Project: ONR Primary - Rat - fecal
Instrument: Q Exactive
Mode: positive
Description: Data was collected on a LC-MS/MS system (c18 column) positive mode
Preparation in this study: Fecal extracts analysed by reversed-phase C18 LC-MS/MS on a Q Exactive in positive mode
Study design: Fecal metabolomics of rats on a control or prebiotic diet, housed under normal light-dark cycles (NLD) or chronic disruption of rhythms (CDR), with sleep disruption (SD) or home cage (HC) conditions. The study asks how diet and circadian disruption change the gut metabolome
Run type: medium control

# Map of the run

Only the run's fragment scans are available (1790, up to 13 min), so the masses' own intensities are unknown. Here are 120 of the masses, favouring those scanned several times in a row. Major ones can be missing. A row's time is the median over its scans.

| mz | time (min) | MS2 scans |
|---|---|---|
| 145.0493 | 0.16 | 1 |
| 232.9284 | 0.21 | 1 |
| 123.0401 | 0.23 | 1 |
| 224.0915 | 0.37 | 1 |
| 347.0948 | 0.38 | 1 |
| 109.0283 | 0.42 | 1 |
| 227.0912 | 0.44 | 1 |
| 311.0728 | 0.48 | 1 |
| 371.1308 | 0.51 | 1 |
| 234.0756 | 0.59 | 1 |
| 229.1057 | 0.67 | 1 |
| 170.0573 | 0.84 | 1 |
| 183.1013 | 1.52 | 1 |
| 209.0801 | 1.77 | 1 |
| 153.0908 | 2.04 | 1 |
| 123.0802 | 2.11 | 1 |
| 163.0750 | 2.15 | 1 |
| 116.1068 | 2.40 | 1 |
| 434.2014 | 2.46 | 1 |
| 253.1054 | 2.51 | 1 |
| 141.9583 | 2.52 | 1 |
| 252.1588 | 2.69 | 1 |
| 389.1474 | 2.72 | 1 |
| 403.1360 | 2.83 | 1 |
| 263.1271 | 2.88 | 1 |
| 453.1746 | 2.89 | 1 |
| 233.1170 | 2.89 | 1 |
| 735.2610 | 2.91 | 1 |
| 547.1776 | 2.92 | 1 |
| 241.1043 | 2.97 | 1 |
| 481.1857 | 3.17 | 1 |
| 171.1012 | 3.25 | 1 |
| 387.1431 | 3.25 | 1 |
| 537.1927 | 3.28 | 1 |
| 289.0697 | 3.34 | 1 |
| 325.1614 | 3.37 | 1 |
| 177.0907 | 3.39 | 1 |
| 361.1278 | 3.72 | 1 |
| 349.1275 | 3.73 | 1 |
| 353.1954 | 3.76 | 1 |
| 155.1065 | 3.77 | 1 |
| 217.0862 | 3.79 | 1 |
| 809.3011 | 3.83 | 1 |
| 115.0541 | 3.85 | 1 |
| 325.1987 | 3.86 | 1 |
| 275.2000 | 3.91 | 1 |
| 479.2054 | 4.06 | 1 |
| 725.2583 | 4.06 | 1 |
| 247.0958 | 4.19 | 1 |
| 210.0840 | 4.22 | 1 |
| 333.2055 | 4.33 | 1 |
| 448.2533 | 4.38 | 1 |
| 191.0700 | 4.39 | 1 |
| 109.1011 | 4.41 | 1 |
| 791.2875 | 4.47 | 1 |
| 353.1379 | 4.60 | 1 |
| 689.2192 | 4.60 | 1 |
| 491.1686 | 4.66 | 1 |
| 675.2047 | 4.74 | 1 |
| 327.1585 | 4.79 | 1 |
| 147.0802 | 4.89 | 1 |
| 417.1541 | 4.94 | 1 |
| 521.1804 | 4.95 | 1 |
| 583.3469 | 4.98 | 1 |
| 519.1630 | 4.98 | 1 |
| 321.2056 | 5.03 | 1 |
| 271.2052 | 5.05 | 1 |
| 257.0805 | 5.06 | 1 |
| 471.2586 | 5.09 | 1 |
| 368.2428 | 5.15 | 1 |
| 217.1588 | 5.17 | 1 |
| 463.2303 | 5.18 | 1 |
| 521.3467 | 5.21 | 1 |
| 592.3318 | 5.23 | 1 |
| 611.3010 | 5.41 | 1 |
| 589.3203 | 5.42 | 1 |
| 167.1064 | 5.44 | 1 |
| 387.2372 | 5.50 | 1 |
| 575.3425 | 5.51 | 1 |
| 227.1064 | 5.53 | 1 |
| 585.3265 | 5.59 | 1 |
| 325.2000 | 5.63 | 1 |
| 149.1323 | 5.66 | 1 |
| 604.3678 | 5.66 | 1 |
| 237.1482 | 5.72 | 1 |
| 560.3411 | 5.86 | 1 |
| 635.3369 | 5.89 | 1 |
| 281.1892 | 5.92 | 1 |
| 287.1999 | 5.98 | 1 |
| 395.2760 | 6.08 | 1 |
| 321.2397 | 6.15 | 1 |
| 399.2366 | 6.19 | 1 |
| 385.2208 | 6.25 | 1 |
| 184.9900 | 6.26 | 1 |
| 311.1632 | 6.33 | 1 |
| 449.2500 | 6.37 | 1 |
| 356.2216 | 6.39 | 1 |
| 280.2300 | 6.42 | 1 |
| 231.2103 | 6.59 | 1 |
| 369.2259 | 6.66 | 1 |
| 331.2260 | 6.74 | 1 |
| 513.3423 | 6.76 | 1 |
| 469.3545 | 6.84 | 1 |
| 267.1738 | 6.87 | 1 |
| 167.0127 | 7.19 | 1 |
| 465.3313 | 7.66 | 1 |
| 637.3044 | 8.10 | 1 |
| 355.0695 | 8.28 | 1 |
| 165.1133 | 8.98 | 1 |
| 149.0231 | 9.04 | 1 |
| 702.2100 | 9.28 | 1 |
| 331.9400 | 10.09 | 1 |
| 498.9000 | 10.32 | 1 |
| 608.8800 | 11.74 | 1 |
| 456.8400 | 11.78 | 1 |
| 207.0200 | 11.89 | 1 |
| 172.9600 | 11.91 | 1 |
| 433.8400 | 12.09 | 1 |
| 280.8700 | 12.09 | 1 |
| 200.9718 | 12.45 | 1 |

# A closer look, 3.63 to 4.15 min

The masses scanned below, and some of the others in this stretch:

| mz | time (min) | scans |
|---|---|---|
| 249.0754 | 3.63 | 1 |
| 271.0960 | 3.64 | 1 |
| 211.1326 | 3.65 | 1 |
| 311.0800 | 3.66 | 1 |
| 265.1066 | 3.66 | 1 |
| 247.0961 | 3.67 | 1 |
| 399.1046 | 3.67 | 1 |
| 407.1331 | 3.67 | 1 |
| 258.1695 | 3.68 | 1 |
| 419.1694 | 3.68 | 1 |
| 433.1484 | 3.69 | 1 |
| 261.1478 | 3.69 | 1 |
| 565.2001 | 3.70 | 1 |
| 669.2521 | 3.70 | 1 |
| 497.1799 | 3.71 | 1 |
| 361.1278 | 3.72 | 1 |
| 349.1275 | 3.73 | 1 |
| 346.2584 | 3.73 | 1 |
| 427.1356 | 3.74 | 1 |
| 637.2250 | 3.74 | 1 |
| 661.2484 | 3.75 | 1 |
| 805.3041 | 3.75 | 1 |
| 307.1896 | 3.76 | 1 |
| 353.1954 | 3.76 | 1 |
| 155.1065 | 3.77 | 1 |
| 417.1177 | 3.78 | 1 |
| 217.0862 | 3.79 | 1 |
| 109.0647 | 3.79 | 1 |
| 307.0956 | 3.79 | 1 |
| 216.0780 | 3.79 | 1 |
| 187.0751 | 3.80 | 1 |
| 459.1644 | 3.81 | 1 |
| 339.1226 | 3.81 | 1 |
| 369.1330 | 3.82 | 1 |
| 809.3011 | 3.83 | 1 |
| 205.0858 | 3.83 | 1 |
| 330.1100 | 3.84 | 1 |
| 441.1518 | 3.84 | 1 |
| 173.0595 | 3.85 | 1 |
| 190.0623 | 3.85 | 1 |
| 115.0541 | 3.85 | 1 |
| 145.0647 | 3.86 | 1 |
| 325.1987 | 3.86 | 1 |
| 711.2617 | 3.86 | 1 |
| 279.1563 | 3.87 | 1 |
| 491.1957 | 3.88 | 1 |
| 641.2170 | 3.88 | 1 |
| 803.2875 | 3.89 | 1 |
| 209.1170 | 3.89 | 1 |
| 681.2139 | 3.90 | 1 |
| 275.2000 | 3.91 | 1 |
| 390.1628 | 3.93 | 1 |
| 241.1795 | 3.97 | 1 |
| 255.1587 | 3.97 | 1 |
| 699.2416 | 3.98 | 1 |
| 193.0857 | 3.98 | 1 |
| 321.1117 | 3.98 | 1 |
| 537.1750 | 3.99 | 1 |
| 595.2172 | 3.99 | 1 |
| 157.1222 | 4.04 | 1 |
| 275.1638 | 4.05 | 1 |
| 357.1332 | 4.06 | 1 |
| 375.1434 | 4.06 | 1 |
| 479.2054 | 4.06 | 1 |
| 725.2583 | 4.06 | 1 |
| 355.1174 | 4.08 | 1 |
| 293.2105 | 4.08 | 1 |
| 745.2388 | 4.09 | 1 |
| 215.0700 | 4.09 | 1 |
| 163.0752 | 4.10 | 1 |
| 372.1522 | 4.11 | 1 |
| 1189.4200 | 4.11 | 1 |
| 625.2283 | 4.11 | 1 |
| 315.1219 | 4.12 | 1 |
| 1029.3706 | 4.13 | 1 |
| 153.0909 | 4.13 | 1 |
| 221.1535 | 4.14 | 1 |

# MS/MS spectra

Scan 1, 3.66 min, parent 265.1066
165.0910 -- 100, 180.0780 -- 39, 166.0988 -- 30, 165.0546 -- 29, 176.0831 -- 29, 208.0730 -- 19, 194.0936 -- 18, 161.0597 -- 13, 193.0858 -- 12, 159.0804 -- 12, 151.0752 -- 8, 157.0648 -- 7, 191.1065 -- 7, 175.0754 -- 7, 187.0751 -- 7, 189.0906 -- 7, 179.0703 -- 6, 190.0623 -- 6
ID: Ion formula C14H17O5+; adduct and structure open. (p = 0.93)

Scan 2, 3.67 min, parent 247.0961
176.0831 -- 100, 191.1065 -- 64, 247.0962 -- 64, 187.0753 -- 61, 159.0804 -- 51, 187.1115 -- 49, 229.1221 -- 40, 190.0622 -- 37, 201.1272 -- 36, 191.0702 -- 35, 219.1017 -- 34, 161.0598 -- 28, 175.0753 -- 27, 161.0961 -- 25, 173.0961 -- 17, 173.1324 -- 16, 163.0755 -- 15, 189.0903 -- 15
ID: Ion formula C14H15O4+; adduct and structure open. (p = 0.99)

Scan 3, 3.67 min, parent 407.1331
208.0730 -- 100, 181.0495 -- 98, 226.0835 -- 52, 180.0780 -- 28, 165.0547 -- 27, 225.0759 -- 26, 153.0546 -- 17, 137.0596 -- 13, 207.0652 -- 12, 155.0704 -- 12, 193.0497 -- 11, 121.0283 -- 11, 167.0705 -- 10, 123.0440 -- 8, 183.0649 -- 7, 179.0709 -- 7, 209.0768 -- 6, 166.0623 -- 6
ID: Ion C20H23O9+, likely [M+H]+ of C20H22O9; structure open. (p = 0.97).
Ranked candidates for C20H22O9 [M+H]+:
  COc1cc(C(=O)C(CO)Oc2c(OC)cc(C=O)cc2OC)cc(OC)c1O (in silico): 0.13
  none of these: 0.87

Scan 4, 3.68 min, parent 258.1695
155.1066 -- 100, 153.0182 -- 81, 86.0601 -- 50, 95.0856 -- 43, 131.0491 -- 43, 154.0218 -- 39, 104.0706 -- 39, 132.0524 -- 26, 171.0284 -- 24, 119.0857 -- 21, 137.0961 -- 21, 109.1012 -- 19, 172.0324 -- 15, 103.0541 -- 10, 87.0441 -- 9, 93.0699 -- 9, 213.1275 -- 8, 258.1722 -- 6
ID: Tentative composition C13H24NO4+. (p = 0.68)

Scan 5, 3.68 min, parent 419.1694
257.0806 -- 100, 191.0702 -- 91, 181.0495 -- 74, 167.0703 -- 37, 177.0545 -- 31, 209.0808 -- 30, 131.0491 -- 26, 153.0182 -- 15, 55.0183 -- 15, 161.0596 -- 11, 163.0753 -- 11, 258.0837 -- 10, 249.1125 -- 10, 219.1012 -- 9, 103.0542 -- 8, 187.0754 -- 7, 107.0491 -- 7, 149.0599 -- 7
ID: Ion formula C22H27O8+; adduct and structure open. (p = 1.00).
Ranked candidates:
  syringaresinol, COc1cc(C2OCC3C(c4cc(OC)c(O)c(OC)c4)OCC23)cc(OC)c1O as [M+H]+: 0.15
  COc1cc(C2OC(c3cc(OC)c(O)c(OC)c3)C(CO)C2CO)cc(OC)c1O as [M+H-H2O]+: 0.05
  none of these: 0.80

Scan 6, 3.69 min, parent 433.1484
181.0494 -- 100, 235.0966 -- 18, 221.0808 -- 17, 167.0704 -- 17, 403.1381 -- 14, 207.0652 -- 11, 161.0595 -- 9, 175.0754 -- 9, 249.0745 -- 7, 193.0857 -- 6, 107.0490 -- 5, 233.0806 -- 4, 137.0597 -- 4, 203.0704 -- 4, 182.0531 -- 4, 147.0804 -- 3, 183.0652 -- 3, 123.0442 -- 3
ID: Ion C22H25O9+, likely [M+H]+ of C22H24O9; structure open. (p = 0.86)

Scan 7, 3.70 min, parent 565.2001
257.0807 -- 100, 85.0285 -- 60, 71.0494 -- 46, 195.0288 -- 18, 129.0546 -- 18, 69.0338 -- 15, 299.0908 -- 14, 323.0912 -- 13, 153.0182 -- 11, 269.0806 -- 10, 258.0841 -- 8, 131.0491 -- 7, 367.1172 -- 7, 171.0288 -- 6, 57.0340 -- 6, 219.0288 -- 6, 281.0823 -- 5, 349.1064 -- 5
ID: Low-mass fragments fit 171.0288 C7H7O5+, 129.0546 C6H9O3+, 85.0285 C4H5O2+, 71.0494 C4H7O+, 69.0338 C4H5O+.

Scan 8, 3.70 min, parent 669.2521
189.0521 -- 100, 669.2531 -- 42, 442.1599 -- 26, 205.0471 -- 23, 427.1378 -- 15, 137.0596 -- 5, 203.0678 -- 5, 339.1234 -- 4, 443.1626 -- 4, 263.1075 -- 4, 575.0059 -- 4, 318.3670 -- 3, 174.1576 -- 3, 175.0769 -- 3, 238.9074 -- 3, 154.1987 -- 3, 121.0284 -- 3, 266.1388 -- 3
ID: Ion C33H42NaO13+, likely [M+Na]+ of C33H42O13; structure open. (p = 0.95). Class: Furanoid lignans.
Ranked candidates for C33H42O13 [M+Na]+:
  COc1cc(CC2COC(c3cc(OC)c(OC(CO)C(O)c4cc(OC)c(O)c(OC)c4)c(OC)c3)C2CO)cc(OC)c1O (in silico): 0.13
  none of these: 0.87

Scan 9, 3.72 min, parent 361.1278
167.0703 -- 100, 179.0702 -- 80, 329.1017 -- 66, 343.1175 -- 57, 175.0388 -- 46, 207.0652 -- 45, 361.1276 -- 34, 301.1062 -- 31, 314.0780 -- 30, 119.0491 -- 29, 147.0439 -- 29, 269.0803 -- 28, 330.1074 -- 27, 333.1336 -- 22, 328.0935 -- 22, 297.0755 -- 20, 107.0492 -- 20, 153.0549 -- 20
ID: Ion formula C19H21O7+; adduct and structure open. (p = 1.00)

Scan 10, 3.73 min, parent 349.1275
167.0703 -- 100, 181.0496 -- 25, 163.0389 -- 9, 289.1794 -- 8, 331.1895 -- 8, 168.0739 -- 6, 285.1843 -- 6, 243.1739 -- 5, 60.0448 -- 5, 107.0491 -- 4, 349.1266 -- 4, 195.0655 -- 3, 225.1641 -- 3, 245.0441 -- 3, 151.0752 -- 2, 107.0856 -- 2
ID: Ion C18H21O7+, likely [M+H]+ of C18H20O7; structure open. (p = 0.96).
Ranked candidates for C18H20O7 [M+H]+:
  1,2-bis(4-hydroxy-3,5-dimethoxyphenyl)ethanone, COc1cc(CC(=O)c2cc(OC)c(O)c(OC)c2)cc(OC)c1O: 0.35
  COc1cc(OC)c2c(c1)OC(c1cc(O)c(O)c(OC)c1)C(O)C2: 0.06
  Machaerol C, COc1ccc(C2COc3c(cc(O)c(OC)c3O)C2)c(O)c1OC: 0.04
  none of these: 0.55

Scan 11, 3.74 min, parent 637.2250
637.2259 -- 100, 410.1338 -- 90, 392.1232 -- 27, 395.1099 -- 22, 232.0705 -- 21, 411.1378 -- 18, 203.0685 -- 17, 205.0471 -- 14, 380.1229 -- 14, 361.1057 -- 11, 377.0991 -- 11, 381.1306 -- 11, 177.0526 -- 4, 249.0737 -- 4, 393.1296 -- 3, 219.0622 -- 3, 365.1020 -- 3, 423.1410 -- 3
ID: Ion C32H38NaO12+, likely [M+Na]+ of C32H38O12; structure open. (p = 0.96).
Ranked candidates for C32H38O12 [M+Na]+:
  COc1cc(C(O)C(CO)Oc2c(OC)cc(C3Oc4c(OC)cc(C=CCO)cc4C3CO)cc2OC)cc(OC)c1O (in silico): 0.19
  none of these: 0.81

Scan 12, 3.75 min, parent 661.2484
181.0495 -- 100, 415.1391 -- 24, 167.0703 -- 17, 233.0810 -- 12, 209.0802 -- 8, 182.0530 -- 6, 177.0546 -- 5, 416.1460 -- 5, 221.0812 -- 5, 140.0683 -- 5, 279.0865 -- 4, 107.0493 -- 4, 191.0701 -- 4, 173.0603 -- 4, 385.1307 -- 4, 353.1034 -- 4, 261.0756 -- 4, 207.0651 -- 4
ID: Ion C33H41O14+, likely [M+H]+ of C33H40O14; structure open. (p = 0.99) Class: Furanoid lignans.

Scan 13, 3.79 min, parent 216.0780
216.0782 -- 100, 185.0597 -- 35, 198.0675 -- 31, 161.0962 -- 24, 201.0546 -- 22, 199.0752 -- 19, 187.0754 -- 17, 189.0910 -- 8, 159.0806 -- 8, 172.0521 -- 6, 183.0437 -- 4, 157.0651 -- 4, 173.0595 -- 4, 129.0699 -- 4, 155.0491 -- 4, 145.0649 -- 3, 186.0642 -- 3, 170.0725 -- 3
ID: Losses from the precursor: H2O to 198.0675.

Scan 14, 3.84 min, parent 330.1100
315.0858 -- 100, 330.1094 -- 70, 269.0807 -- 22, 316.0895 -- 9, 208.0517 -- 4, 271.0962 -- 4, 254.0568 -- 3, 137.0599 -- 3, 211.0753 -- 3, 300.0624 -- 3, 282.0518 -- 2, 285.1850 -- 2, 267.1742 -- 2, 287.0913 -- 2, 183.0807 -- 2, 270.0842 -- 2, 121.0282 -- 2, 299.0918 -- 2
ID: Reads as metal adduct ion. (p = 0.59)

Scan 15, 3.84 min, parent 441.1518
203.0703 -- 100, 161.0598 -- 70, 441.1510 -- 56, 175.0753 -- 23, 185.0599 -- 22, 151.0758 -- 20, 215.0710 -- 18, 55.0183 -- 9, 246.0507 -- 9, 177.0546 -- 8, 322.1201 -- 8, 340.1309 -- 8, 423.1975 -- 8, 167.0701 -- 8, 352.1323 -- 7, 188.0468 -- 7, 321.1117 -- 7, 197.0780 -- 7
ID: Tentative composition C24H25O8+. This ion alone may not settle the call. (p = 0.55)

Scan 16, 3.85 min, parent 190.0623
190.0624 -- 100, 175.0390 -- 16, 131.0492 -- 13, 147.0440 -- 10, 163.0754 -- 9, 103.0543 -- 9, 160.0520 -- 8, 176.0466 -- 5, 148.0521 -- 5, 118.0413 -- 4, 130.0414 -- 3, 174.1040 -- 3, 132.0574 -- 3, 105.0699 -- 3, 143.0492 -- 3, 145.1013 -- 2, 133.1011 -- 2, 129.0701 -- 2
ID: Probably not a sample metabolite as such: calcium adduct ion, CaC5H14N2O3+. (p = 0.51)

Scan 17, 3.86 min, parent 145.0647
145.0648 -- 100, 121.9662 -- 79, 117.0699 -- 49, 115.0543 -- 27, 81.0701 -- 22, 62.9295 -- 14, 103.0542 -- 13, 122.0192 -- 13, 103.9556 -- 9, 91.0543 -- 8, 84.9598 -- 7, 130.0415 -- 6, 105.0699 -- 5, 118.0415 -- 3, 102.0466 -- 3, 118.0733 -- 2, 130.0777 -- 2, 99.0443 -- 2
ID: Losses from the precursor: CO to 117.0699, CH2O to 115.0543, C2H2O to 103.0542. Ion formula C10H9O+; adduct and structure open.

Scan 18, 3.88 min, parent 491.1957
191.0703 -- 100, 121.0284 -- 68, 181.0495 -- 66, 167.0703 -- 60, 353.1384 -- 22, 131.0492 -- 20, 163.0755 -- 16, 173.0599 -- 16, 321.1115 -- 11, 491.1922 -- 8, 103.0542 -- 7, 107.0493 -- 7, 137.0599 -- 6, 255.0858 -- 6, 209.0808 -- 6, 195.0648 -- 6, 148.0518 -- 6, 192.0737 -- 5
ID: Low-mass fragments fit 167.0703 C9H11O3+, 137.0599 C8H9O2+, 107.0493 C7H7O+, 103.0542 C8H7+.

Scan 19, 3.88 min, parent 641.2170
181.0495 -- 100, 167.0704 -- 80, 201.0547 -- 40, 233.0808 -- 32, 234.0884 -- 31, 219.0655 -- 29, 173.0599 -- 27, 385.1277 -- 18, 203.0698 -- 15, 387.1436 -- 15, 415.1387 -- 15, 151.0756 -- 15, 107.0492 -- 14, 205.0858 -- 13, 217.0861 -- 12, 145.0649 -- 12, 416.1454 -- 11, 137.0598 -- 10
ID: Low-mass fragments fit 167.0704 C9H11O3+, 151.0756 C9H11O2+, 137.0598 C8H9O2+, 107.0492 C7H7O+. Tentative formulas, best first: C28H37N2O15+, score 0.23.

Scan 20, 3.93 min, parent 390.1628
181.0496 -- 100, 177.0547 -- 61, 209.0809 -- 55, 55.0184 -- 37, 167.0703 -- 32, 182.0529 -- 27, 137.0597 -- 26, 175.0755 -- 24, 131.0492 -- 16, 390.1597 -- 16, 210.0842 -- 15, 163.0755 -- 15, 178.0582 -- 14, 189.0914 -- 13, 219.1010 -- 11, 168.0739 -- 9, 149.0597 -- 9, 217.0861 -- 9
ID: Low-mass fragments fit 167.0703 C9H11O3+, 55.0184 C3H3O+. Tentative formulas, best first: C17H25N3NaO6+, score 0.31.

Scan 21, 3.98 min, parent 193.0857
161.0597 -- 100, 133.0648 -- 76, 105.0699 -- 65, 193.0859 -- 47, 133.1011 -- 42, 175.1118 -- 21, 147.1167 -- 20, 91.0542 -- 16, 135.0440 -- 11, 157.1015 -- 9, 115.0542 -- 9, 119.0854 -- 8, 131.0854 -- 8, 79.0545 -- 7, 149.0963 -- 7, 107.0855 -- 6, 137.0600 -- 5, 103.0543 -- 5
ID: Ion formula C11H13O3+; adduct and structure open. (p = 1.00)

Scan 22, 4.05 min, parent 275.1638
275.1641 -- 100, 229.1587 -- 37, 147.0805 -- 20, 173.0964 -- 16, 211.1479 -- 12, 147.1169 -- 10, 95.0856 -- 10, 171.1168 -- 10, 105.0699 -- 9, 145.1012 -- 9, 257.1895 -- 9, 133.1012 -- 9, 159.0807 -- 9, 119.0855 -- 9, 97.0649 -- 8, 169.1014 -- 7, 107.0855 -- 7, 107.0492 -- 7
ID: Level 3: related to the [M+H-H2O]+ ion of 7-hydroxy-1,4a-dimethyl-9-oxo-7-propan-2-yl-2,3,4,4b,5,6,10,10a-octahydrophenanthrene-1-carboxylic acid, CC(C)C1(O)C=C2C(=O)CC3C(C)(C(=O)O)CCCC3(C)C2CC1, with -C3H6 (-42.0470 Da). Ion formula C17H23O3+. The formula is firmer than the structure.

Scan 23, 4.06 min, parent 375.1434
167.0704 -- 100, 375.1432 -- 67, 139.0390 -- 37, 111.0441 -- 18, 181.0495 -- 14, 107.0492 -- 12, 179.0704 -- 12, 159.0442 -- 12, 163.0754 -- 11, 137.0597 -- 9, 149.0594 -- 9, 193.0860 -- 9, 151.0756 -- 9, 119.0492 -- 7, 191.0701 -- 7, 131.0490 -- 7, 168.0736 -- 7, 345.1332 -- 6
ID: Ion C20H23O7+, likely [M+H]+ of C20H22O7; structure open. (p = 0.81)

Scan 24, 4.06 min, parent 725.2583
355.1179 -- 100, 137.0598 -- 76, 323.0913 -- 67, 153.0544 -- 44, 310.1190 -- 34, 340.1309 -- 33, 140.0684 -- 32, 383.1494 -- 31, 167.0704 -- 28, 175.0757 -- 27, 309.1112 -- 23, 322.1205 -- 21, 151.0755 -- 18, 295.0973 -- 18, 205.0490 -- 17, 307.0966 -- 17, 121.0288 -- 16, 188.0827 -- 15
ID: Low-mass fragments fit 167.0704 C9H11O3+, 153.0544 C8H9O3+, 151.0755 C9H11O2+, 137.0598 C8H9O2+. Tentative formulas, best first: C41H41O12+, score 0.67. Top candidate: [M+H]+ of C41H40O12.

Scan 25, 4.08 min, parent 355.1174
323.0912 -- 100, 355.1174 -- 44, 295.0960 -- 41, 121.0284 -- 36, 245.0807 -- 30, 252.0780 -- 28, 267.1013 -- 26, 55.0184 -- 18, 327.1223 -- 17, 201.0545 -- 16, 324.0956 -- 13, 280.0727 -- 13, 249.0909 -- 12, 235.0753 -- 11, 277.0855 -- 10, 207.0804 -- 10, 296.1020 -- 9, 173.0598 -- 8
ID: Losses from the precursor: CO to 327.1223, CH4O to 323.0912, C2H4O2 to 295.0960. Ion C20H19O6+, likely [M+H]+ of C20H18O6; structure open. (p = 0.75).
Ranked candidates for C20H18O6 [M+H]+:
  COC1=C(c2ccc(O)cc2)C2(CO2)C(OC)(c2ccc(O)cc2)C1=O: 0.08
  3-Hydroxyterphenyllin, COc1cc(-c2ccc(O)cc2)c(OC)c(O)c1-c1ccc(O)c(O)c1: 0.03
  none of these: 0.89

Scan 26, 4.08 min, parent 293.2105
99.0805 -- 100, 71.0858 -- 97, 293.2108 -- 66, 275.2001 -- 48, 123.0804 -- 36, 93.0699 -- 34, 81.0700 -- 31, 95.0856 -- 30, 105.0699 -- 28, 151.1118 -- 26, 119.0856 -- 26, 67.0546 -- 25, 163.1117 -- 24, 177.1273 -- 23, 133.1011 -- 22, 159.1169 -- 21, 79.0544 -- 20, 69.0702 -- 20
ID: Ion formula C18H29O3+; adduct and structure open. (p = 1.00)

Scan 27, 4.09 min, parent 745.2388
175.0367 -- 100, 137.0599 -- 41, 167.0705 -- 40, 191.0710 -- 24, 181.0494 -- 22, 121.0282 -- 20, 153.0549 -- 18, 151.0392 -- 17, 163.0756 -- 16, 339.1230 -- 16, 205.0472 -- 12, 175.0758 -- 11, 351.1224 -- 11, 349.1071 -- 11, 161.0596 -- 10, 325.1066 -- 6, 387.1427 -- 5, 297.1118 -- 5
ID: Low-mass fragments fit 167.0705 C9H11O3+, 153.0549 C8H9O3+, 137.0599 C8H9O2+. Tentative formulas, best first: C45H38NaO9+, score 0.17.

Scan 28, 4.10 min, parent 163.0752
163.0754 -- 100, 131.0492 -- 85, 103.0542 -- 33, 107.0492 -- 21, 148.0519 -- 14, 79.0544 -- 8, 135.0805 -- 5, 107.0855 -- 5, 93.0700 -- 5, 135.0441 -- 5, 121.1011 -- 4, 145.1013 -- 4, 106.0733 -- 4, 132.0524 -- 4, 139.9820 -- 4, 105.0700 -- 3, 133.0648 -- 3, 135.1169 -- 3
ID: Ion formula C10H11O2+; adduct and structure open. (p = 1.00)

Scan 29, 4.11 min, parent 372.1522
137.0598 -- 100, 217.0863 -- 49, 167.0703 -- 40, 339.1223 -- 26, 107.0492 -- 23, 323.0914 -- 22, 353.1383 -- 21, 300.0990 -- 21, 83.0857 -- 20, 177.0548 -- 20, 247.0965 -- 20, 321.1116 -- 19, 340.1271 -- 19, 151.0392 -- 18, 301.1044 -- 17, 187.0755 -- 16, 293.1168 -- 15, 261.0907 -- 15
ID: Probably not a sample metabolite as such: calcium adduct ion, CaC14H28N4O3S+. (p = 0.61)

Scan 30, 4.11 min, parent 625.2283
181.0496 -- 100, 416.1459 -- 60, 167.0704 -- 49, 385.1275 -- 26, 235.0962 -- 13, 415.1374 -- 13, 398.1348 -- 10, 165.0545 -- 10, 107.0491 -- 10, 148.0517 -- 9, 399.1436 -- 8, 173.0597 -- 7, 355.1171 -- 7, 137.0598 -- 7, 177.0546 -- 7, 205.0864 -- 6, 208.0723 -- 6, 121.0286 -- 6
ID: Low-mass fragments fit 167.0704 C9H11O3+, 137.0598 C8H9O2+, 107.0491 C7H7O+. Tentative formulas, best first: C33H37O12+, score 0.32.

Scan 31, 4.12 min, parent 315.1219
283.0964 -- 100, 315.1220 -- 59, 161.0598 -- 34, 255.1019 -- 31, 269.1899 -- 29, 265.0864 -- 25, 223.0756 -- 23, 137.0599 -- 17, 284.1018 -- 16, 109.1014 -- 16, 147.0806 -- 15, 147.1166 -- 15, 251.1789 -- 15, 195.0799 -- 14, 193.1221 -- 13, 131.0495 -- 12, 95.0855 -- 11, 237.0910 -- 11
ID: Ion formula C18H19O5+; adduct and structure open. (p = 1.00)

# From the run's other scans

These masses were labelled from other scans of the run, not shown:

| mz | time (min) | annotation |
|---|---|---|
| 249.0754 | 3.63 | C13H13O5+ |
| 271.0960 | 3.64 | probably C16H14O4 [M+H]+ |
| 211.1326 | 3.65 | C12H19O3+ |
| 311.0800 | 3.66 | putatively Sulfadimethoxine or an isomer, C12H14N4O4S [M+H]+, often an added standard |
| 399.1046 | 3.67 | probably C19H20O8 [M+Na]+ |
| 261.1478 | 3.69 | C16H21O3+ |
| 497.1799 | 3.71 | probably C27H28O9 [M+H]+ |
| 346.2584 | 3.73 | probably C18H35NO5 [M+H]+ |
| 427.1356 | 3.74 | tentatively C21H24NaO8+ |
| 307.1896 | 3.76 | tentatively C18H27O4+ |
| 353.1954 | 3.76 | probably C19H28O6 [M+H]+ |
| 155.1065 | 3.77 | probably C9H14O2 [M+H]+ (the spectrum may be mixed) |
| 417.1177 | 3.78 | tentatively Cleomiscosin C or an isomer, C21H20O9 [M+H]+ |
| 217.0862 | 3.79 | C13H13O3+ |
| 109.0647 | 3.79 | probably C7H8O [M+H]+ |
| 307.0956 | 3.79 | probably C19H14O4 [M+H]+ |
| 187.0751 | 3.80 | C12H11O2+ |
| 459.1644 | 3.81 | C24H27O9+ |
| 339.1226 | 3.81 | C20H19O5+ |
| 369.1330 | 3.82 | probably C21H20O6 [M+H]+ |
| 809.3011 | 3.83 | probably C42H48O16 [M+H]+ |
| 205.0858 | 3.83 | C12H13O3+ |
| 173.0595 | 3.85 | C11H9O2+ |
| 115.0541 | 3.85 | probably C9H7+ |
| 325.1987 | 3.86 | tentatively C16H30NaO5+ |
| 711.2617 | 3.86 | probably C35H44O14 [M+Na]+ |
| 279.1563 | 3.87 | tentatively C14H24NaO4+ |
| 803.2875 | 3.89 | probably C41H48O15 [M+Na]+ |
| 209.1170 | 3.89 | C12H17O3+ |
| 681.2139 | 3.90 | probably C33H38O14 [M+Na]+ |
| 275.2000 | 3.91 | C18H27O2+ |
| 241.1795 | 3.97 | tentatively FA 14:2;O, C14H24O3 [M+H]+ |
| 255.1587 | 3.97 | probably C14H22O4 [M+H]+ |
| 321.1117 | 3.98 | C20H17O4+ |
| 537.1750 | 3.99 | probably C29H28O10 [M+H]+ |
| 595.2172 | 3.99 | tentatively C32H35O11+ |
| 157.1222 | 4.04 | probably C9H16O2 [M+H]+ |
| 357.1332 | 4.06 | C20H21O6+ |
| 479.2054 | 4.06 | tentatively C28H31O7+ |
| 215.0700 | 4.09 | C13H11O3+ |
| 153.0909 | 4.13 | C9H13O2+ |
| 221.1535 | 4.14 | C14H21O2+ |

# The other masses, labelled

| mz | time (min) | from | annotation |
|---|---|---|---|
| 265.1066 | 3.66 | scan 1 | C14H17O5+ |
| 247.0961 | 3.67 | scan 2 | C14H15O4+ |
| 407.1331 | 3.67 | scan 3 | probably C20H22O9 [M+H]+ |
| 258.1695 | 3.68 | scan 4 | tentatively C13H24NO4+ |
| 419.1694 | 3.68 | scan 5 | C22H27O8+, in a PEG-type series, so probably a contaminant |
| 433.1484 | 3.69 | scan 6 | probably C22H24O9 [M+H]+ |
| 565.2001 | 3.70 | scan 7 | not assigned |
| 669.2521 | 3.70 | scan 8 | probably C33H42O13 [M+Na]+ |
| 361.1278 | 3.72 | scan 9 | C19H21O7+ |
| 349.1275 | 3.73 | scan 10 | probably C18H20O7 [M+H]+ |
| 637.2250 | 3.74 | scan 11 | probably C32H38O12 [M+Na]+ |
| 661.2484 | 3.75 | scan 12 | probably C33H40O14 [M+H]+ |
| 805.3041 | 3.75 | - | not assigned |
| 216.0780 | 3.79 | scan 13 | not assigned |
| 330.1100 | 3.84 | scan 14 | probably a metal adduct ion |
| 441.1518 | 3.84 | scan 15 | tentatively C24H25O8+ |
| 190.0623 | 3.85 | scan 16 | probably a calcium adduct ion |
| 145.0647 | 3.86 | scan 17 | probably C10H9O+ |
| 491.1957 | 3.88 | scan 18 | not assigned |
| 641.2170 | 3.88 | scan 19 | not assigned |
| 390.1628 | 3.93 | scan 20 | not assigned |
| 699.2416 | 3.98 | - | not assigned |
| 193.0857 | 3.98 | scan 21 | C11H13O3+ |
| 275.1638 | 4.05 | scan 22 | C17H23O3+ |
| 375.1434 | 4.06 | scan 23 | probably C20H22O7 [M+H]+, in a PEG-type series, so probably a contaminant |
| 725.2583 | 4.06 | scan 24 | not assigned |
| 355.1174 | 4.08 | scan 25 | probably C20H18O6 [M+H]+ |
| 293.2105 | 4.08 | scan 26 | C18H29O3+ |
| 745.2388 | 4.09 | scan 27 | not assigned |
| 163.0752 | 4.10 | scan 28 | C10H11O2+ |
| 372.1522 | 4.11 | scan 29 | probably a calcium adduct ion |
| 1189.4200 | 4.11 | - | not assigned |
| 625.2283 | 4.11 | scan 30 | not assigned |
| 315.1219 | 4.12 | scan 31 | C18H19O5+ |
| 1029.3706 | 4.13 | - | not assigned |